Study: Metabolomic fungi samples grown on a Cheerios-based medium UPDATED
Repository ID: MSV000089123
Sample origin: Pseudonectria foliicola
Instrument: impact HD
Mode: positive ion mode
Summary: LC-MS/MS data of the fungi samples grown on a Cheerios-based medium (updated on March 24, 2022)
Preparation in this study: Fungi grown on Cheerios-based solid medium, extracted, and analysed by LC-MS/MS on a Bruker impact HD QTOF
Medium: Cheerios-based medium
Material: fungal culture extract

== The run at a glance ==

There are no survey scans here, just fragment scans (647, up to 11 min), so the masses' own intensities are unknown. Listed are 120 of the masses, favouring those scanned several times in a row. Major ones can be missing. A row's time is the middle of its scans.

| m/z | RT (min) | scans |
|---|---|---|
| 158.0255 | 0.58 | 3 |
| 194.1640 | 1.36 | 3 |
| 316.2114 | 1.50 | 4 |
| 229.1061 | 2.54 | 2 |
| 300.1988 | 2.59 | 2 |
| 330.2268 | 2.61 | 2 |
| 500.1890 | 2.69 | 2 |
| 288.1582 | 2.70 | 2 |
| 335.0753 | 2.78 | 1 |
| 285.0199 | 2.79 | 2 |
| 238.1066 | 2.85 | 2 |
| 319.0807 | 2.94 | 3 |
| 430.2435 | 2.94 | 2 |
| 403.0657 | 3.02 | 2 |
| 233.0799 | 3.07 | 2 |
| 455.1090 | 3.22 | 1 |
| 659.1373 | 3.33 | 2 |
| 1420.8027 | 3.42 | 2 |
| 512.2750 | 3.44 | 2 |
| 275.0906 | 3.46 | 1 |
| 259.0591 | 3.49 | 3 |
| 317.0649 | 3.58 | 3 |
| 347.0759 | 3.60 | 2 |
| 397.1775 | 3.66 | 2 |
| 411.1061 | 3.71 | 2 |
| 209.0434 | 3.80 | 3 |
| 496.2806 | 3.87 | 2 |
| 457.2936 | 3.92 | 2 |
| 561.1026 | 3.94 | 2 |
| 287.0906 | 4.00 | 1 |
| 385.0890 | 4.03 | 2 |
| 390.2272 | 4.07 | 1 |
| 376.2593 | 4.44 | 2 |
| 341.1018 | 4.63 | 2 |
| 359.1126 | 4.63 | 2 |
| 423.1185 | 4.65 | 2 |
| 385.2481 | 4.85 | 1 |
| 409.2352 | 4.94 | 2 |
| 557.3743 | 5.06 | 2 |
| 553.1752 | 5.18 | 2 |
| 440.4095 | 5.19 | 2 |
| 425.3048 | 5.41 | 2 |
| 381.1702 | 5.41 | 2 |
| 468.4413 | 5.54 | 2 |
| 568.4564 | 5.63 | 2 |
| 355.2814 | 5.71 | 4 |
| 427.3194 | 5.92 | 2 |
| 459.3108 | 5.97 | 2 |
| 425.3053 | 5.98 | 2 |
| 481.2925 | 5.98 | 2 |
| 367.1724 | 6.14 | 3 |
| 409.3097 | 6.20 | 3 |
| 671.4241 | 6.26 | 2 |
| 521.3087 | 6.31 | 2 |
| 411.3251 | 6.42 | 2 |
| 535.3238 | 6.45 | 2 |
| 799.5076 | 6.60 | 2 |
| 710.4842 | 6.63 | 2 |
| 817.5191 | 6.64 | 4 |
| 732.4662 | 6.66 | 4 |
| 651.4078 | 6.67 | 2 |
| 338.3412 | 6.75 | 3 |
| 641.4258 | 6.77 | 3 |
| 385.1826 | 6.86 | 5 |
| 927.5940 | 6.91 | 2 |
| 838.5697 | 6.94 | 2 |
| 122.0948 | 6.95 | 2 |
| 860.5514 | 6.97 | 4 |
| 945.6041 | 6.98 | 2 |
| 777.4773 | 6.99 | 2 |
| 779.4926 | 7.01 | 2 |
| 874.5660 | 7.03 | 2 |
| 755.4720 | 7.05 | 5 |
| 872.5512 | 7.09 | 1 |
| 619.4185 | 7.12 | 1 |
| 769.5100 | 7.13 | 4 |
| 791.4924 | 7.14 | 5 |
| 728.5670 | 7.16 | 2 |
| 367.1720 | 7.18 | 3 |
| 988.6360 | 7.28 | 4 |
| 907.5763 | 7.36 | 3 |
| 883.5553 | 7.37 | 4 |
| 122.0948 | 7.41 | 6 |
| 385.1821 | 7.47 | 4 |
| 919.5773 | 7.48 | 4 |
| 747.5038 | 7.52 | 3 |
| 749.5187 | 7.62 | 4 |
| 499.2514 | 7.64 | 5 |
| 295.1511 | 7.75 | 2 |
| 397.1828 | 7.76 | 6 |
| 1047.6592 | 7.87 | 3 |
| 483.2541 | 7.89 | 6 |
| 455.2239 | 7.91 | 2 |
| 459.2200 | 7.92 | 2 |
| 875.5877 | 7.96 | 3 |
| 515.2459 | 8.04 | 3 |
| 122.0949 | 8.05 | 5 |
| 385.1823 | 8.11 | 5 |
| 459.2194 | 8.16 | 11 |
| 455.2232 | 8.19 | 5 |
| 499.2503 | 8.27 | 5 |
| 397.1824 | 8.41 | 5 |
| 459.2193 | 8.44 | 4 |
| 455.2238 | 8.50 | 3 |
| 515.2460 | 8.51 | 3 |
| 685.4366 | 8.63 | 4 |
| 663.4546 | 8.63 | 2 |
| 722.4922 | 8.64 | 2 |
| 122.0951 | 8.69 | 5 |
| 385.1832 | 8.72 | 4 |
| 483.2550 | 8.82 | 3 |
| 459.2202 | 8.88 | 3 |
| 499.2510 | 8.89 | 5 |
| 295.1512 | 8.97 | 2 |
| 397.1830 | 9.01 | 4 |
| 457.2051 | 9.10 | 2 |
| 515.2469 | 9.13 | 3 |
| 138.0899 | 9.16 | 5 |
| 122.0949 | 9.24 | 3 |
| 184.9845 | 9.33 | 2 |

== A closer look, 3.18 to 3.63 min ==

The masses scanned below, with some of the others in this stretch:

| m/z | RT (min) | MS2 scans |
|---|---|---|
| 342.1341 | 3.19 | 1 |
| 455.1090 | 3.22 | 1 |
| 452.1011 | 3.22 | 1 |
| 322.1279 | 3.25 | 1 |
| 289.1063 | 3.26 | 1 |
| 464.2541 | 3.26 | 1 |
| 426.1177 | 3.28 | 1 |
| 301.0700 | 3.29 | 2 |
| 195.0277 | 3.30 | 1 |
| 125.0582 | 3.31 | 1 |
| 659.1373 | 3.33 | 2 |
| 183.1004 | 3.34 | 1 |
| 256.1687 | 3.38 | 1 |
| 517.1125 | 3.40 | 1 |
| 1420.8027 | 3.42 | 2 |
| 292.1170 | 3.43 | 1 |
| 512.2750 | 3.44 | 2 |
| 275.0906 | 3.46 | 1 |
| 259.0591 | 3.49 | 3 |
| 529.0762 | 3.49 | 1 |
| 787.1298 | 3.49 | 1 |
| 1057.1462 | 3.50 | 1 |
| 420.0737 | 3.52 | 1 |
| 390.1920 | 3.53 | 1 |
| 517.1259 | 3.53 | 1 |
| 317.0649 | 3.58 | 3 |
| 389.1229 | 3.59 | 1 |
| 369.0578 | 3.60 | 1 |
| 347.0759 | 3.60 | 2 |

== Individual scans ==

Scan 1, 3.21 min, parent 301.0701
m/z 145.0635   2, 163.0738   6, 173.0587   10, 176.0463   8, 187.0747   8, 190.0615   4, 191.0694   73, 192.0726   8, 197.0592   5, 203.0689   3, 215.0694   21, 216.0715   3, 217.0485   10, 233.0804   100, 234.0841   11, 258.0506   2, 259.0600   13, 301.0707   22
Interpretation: Composition C16H13O6+; not identified further. Estimated probability 1.00.
Peaks:
301.0707: precursor
217.0485: C12H9O4+ loss of C4H4O2
215.0694: C13H11O3+ loss of C3H2O3
197.0592: C13H9O2+
187.0747: C12H11O2+
173.0587: C11H9O2+

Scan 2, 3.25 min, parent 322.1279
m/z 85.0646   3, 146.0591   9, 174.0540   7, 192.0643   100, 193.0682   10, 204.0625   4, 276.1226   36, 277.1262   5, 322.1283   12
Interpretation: Ion C16H20NO6+, likely [M+H]+ of C16H19NO6; structure open. Estimated probability 0.89.
Peaks:
322.1283: precursor
276.1226: C15H18NO4+ loss of CH2O2
192.0643: C10H10NO3+
174.0540: C10H8NO2+
146.0591: C9H8NO+

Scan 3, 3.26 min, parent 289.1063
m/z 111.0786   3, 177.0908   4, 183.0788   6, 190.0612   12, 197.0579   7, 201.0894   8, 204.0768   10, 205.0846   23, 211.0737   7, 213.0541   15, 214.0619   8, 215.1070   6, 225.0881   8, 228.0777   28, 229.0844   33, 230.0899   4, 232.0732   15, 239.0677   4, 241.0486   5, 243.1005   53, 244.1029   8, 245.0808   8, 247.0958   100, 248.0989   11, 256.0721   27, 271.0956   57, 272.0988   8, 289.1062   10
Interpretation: Ion C16H17O5+, likely [M+H]+ of C16H16O5; structure open. Estimated probability 0.98.
Peaks:
289.1062: precursor
271.0956: C16H15O4+ loss of H2O
256.0721: C15H12O4+•
247.0958: C14H15O4+ loss of C2H2O
243.1005: C15H15O3+ loss of CH2O2
241.0486: C14H9O4+
229.0844: C14H13O3+ loss of C2H4O2
228.0777: C14H12O3+•
225.0881: C15H13O2+ loss of CH2O2 + H2O
213.0541: C13H9O3+ loss of C3H8O2
211.0737: C14H11O2+ loss of C2H6O3
205.0846: C12H13O3+ loss of C4H4O2
201.0894: C13H13O2+ loss of C3H4O3
197.0579: C13H9O2+ loss of C3H8O3
190.0612: C11H10O3+•
183.0788: C13H11O+

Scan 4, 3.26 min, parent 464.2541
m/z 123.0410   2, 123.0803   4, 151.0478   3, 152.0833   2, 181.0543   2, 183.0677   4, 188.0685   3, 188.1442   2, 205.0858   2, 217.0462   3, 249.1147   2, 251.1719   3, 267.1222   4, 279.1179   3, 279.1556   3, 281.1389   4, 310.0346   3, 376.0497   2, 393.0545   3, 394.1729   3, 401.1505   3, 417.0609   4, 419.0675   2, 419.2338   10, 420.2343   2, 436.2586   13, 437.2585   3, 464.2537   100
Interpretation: Ion formula probably C27H34N3O4+. Estimated probability 0.53.
Peaks:
464.2537: precursor
436.2586: C26H34N3O3+ loss of CO
394.1729: C22H24N3O4+ loss of C5H10
281.1389: C18H19NO2+•
279.1179: C13H17N3O4+•
267.1222: C17H17NO2+•
251.1719: C14H23N2O2+
217.0462: C10H7N3O3+•
205.0858: C15H11N+•
188.0685: C11H10NO2+
183.0677: C12H9NO+•
123.0803: C8H11O+

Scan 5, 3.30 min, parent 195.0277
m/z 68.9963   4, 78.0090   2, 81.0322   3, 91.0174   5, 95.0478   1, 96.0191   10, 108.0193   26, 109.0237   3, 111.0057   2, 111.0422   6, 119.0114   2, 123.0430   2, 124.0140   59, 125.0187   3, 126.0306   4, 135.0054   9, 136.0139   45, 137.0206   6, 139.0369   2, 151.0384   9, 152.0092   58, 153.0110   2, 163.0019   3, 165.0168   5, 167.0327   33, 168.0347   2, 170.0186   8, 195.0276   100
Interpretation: Ion C9H7O5+, likely [M+H]+ of C9H6O5; structure open. Estimated probability 0.78.
Peaks:
195.0276: precursor
170.0186: C7H6O5+•
167.0327: C8H7O4+ loss of CO
165.0168: C8H5O4+ loss of CH2O
152.0092: C7H4O4+•
151.0384: C8H7O3+ loss of CO2
136.0139: C7H4O3+•
124.0140: C6H4O3+•
111.0422: C6H7O2+ loss of C3O3
108.0193: C6H4O2+•
96.0191: C5H4O2+•
81.0322: C5H5O+
68.9963: C3HO2+
Candidates, with the chance of each:
0.23 5-hydroxy-6-methoxy-2-benzofuran-1,3-dione, COc1cc2c(cc1O)C(=O)OC2=O as [M+H]+
0.04 2,4-dihydroxy-6-methoxycarbonylbenzoic acid, COC(=O)c1cc(O)cc(O)c1C(=O)O as [M+H-H2O]+
0.73 other

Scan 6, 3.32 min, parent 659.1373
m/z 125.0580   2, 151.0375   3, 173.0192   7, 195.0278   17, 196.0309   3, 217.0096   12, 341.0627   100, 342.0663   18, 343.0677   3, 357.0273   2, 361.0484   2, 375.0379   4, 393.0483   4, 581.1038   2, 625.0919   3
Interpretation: Ion formula probably C32H28NaO14+. Estimated probability 0.61.
Peaks:
217.0096: C9H6NaO5+
195.0278: C9H7O5+
173.0192: C8H6NaO3+

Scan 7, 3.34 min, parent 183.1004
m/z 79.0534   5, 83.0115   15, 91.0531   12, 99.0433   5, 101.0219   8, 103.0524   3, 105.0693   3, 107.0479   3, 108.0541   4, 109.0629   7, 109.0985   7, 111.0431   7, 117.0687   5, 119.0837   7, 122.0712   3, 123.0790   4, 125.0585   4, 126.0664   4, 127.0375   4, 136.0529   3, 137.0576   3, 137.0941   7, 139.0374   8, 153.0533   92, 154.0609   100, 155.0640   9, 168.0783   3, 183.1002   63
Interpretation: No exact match. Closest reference: Germicidin A, CCc1c(O)cc(C(C)CC)oc1=O ([M+H]+ 197.1172), shifted by -14.0157 (-CH2). So [M+H]+ of C10H14O3. Treat the relationship as a lead only.
Peaks:
183.1002: precursor
154.0609: C8H10O3+•
153.0533: C8H9O3+ loss of C2H6
139.0374: C7H7O3+ loss of C3H8
137.0941: C9H13O+ loss of CH2O2
137.0576: C8H9O2+ loss of C2H6O
127.0375: C6H7O3+ loss of C4H8
125.0585: C7H9O2+ loss of C3H6O
123.0790: C8H11O+ loss of C2H4O2
119.0837: C9H11+ loss of CH2O2 + H2O
111.0431: C6H7O2+ loss of C4H8O
109.0629: C7H9O+ loss of C3H6O2
107.0479: C7H7O+ loss of C3H8O2
105.0693: C8H9+ loss of C2H6O3
101.0219: C4H5O3+ loss of C6H10
99.0433: C5H7O2+ loss of C5H8O
91.0531: C7H7+ loss of C3H8O3
83.0115: C4H3O2+
79.0534: C6H7+

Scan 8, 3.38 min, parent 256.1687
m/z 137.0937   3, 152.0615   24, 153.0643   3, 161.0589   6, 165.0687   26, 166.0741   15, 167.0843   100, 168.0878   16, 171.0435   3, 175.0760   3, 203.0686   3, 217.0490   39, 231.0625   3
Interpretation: Ion formula probably C17H22NO+. Estimated probability 0.88.
Peaks:
167.0843: C13H11+ loss of C4H11NO
152.0615: C12H8+•

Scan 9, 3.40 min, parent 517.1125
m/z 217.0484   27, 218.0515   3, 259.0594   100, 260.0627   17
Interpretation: Ion formula probably C28H21O10+. Estimated probability 0.59.
Peaks:
259.0594: C14H11O5+
217.0484: C12H9O4+

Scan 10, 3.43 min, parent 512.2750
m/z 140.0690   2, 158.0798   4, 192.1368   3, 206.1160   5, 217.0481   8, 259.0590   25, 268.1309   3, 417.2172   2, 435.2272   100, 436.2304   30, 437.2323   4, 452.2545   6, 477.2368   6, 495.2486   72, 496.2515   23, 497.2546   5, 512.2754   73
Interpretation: Formula candidates: C28H38N3O6+ 0.72. If C28H38N3O6+: peaks explained: 495.2486 C28H35N2O6+, 477.2368 C28H33N2O5+, 435.2272 C26H31N2O4+, 259.0590 C14H11O5+, 217.0481 C12H9O4+, 206.1160 C12H16NO2+.

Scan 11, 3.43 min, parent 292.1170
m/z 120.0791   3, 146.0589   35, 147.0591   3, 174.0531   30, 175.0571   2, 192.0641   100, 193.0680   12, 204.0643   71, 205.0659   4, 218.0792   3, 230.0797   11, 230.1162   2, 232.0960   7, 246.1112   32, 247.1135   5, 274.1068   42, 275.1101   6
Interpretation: Ion C15H18NO5+, likely [M+H]+ of C15H17NO5; structure open. Estimated probability 0.96.
Peaks:
274.1068: C15H16NO4+ loss of H2O
246.1112: C14H16NO3+ loss of CH2O2
232.0960: C13H14NO3+ loss of C2H4O2
230.0797: C13H12NO3+ loss of C2H6O2
204.0643: C11H10NO3+ loss of C4H8O2
192.0641: C10H10NO3+
174.0531: C10H8NO2+
146.0589: C9H8NO+

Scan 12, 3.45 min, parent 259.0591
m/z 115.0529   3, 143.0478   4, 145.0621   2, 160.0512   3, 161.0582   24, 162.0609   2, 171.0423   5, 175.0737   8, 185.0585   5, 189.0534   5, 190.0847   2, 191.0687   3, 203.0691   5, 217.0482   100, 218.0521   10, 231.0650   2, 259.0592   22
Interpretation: Composition C14H11O5+; not identified further. Estimated probability 1.00.
Peaks:
259.0592: precursor
217.0482: C12H9O4+ loss of C2H2O
203.0691: C12H11O3+ loss of C2O2
189.0534: C11H9O3+ loss of C3H2O2
185.0585: C12H9O2+ loss of C2H2O3
175.0737: C11H11O2+ loss of C3O3
171.0423: C11H7O2+ loss of C3H4O3
161.0582: C10H9O2+ loss of C4H2O3
143.0478: C10H7O+

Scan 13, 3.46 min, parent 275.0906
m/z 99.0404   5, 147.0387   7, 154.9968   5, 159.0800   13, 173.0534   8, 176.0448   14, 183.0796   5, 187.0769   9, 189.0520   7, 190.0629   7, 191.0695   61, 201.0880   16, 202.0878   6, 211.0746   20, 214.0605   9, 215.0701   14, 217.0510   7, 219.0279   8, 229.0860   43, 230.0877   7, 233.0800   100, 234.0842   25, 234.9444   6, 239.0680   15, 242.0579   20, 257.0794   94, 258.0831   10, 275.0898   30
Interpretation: Ion C15H15O5+, likely [M+H]+ of C15H14O5; structure open. Estimated probability 0.95.
Peaks:
275.0898: precursor
257.0794: C15H13O4+ loss of H2O
239.0680: C15H11O3+ loss of 2 H2O
233.0800: C13H13O4+ loss of C2H2O
219.0279: C11H7O5+ loss of C4H8
215.0701: C13H11O3+ loss of C2H4O2
211.0746: C14H11O2+ loss of CH2O2 + H2O
191.0695: C11H11O3+ loss of C4H4O2
189.0520: C11H9O3+ loss of C4H6O2
183.0796: C13H11O+ loss of C2H4O4
176.0448: C10H8O3+•
159.0800: C11H11O+
Candidates for C15H14O5 [M+H]+, with the chance of each:
0.08 atrochrysone, CC1(O)CC(=O)c2c(cc3cc(O)cc(O)c3c2O)C1
0.07 3,6,9-trihydroxy-3,7-dimethyl-2H-benzo[f]chromen-1-one, Cc1cc(O)cc2c3c(cc(O)c12)OC(C)(O)CC3=O
0.85 other

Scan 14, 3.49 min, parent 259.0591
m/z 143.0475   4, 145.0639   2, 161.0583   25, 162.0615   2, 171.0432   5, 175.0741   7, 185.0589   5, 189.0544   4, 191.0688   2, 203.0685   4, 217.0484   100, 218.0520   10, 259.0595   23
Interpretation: Composition C14H11O5+; not identified further. Estimated probability 1.00.
Peaks:
259.0595: precursor
217.0484: C12H9O4+ loss of C2H2O
185.0589: C12H9O2+ loss of C2H2O3
175.0741: C11H11O2+ loss of C3O3
171.0432: C11H7O2+ loss of C3H4O3
161.0583: C10H9O2+ loss of C4H2O3

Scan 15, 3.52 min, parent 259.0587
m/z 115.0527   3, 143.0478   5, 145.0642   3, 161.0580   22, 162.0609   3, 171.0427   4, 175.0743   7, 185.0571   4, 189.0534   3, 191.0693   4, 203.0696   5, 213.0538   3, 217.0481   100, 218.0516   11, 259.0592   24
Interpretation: Ion C14H11O5+, likely [M+H]+ of C14H10O5; structure open. Estimated probability 0.99.
Peaks:
259.0592: precursor
217.0481: C12H9O4+ loss of C2H2O
203.0696: C12H11O3+ loss of C2O2
185.0571: C12H9O2+ loss of C2H2O3
175.0743: C11H11O2+ loss of C3O3
171.0427: C11H7O2+ loss of C3H4O3
161.0580: C10H9O2+ loss of C4H2O3
143.0478: C10H7O+

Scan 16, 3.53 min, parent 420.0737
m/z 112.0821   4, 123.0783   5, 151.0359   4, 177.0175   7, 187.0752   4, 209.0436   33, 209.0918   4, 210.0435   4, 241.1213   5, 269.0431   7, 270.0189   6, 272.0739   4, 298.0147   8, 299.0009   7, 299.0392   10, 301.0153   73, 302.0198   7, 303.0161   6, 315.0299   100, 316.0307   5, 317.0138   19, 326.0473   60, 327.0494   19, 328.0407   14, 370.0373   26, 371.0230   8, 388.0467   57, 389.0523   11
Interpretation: Formula candidates: C19H18NO8S+ 0.56. If C19H18NO8S+: assigned product ions: 388.0467 C18H14NO7S+, 370.0373 C18H12NO6S+, 328.0407 C16H10NO7+, 326.0473 C17H12NO4S+, 315.0299 C16H11O5S+, 303.0161 C11H11O8S+, 301.0153 C15H9O5S+, 298.0147 C15H8NO4S+, 270.0189 C14H8NO3S+, 269.0431 C15H9O5+, 241.1213 C16H17O2+, 209.0436 C10H9O5+, 177.0175 C9H5O4+. Precursor loses CH4O to 388.0467.

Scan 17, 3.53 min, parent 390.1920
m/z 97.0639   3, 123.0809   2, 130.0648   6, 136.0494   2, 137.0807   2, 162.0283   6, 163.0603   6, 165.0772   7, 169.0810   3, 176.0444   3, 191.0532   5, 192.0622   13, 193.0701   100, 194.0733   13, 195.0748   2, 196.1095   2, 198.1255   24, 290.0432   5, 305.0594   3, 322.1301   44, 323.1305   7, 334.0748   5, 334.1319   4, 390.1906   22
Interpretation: C22H23N5O2, seen as [M+H]+. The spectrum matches Roquefortine C, C=CC(C)(C)C12CC3C(O)=NC(=Cc4cnc[nH]4)C(=O)N3C1Nc1ccccc12 (MSI level 2).
Peaks:
390.1906: precursor
198.1255: C14H16N+
193.0701: C8H9N4O2+
192.0622: C8H8N4O2+•
163.0603: C7H7N4O+
162.0283: C7H4N3O2+
130.0648: C9H8N+

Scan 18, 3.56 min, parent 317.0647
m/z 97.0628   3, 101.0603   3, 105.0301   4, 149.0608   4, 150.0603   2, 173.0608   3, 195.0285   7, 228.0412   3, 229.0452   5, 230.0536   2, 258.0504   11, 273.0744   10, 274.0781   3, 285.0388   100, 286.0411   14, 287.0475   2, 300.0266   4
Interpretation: Composition C16H13O7+; not identified further. Estimated probability 0.96.
Peaks:
285.0388: C15H9O6+ loss of CH4O
273.0744: C15H13O5+ loss of CO2
258.0504: C14H10O5+•
195.0285: C9H7O5+

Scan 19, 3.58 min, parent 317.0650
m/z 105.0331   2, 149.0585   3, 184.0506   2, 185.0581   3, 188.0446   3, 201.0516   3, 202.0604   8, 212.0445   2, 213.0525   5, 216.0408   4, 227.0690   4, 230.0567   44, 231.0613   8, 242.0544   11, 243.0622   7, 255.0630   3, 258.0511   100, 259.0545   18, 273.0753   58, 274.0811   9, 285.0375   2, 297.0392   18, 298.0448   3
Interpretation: Composition C16H13O7+; not identified further. Estimated probability 1.00.
Peaks:
273.0753: C15H13O5+ loss of CO2
258.0511: C14H10O5+•
243.0622: C14H11O4+ loss of C2H2O3
242.0544: C14H10O4+•
230.0567: C13H10O4+•
227.0690: C14H11O3+ loss of C2H2O4
213.0525: C13H9O3+

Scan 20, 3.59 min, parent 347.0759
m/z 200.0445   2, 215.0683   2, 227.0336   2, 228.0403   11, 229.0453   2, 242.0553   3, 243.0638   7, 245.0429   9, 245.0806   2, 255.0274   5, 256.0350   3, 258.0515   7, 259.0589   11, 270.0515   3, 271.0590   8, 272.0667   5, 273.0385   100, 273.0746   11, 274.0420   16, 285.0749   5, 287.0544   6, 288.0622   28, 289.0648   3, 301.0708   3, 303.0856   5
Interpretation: Ion C17H15O8+, likely [M+H]+ of C17H14O8; structure open. Estimated probability 0.95.
Peaks:
303.0856: C16H15O6+ loss of CO2
288.0622: C15H12O6+•
287.0544: C15H11O6+ loss of C2H4O2
285.0749: C16H13O5+ loss of CH2O3
273.0746: C15H13O5+ loss of C2H2O3
273.0385: C14H9O6+ loss of C3H6O2
271.0590: C15H11O5+ loss of C2H4O3
259.0589: C14H11O5+ loss of C3H4O3
245.0429: C13H9O5+
243.0638: C14H11O4+
228.0403: C13H8O4+•
Candidates for C17H14O8 [M+H]+, with the chance of each:
0.14 COC(=O)C1=CC(=O)C=C(OC)C12OC(=O)c1c(O)cc(C)cc1O2
0.86 other

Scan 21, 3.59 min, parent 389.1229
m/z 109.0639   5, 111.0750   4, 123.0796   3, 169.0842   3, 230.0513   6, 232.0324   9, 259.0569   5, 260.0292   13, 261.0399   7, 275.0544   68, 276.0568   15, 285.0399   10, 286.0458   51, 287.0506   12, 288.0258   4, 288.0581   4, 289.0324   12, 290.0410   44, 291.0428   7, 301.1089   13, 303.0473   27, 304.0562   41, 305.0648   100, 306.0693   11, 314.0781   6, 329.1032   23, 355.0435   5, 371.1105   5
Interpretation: Ion C20H21O8+, likely [M+H]+ of C20H20O8; structure open. Estimated probability 0.97.
Peaks:
371.1105: C20H19O7+ loss of H2O
305.0648: C15H13O7+ loss of C5H8O
304.0562: C15H12O7+•
303.0473: C15H11O7+ loss of C5H10O
290.0410: C14H10O7+•
289.0324: C14H9O7+
286.0458: C15H10O6+•
275.0544: C14H11O6+
260.0292: C13H8O6+•
259.0569: C14H11O5+
109.0639: C7H9O+
Candidates for C20H20O8 [M+H]+, with the chance of each:
0.14 COc1c(O)c2c3c(c(O)cc(C)c3c1O)C(=O)C(O)(C(C)(C)C(C)=O)C2=O
0.14 Isomer of aurantionone, COc1c(O)c2c3c(c(C)cc(O)c3c1O)C(=O)C(O)(C(C)(C)C(C)=O)C2=O
0.04 peniciherqueinone, COc1c(O)c2c3c(c1O)C(=O)C1(O)C(=C3C(C)=C(O)C2=O)OC(C)C1(C)C
0.68 other

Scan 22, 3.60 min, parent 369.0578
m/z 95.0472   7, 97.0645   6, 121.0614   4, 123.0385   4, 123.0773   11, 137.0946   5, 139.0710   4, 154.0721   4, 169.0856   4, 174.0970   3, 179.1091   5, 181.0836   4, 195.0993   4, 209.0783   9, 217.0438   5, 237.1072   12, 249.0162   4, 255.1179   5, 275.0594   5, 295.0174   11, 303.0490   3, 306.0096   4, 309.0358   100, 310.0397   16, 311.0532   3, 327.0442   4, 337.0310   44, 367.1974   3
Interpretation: Appears at about the same time as scan 20, and together they fit one molecule, C17H14O8, as [M+H]+ there and [M+Na]+ here. So this ion is probably C17H14NaO8+.
Peaks:
337.0310: C16H10NaO7+ loss of CH4O
327.0442: C15H12NaO7+ loss of C2H2O
295.0174: C14H8NaO6+ loss of C3H6O2
97.0645: C6H9O+
95.0472: C6H7O+
Candidates for C17H14O8 [M+Na]+, with the chance of each:
0.09 COC(=O)c1cc(O)c2c(c1OC(C)=O)C(=O)C1=C(CC(C)O1)C2=O
0.07 COC(=O)C1(c2c(OC)oc3cccc(O)c3c2=O)OC=C(C)C1=O
0.05 Brocaenol B, COC(=O)C12Oc3cccc(O)c3C(=O)C1=C(OC)OC=C(C)C2=O
0.79 other

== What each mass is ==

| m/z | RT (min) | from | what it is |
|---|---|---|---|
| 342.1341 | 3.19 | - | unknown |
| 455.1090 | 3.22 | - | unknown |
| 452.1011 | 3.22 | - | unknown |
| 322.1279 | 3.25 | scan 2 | probably C16H19NO6 [M+H]+ |
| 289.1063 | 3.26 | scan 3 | probably C16H16O5 [M+H]+ |
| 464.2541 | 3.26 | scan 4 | tentatively C27H34N3O4+ |
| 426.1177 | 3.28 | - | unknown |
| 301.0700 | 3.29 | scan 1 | C16H13O6+ |
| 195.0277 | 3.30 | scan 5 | probably C9H6O5 [M+H]+ |
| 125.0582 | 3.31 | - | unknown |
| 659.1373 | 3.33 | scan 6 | tentatively C32H28NaO14+ |
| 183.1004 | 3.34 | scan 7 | probably C10H14O3 [M+H]+ |
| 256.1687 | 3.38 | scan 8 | tentatively C17H22NO+ |
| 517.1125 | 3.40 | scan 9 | tentatively C28H21O10+ |
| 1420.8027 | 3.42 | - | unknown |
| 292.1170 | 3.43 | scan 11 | probably C15H17NO5 [M+H]+ |
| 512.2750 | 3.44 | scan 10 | unknown |
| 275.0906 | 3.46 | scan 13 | probably C15H14O5 [M+H]+ |
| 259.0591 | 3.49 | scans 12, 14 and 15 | probably C14H10O5 [M+H]+ |
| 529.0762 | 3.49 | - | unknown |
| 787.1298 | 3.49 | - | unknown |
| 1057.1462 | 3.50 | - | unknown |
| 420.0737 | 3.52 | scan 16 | unknown |
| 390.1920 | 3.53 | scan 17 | putatively Roquefortine C, C22H23N5O2 [M+H]+ |
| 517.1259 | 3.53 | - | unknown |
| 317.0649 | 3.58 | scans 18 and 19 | C16H13O7+ |
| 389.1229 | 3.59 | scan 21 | probably C20H20O8 [M+H]+ |
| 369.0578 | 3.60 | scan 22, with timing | probably [M+Na]+ of the molecule that gives 347.0759 (C17H14O8) |
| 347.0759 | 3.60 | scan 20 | probably C17H14O8 [M+H]+ |

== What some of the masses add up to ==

- At 3.60 min, 2 masses probably come from one molecule, C17H14O8: 347.0759 [M+H]+ and 369.0578 [M+Na]+.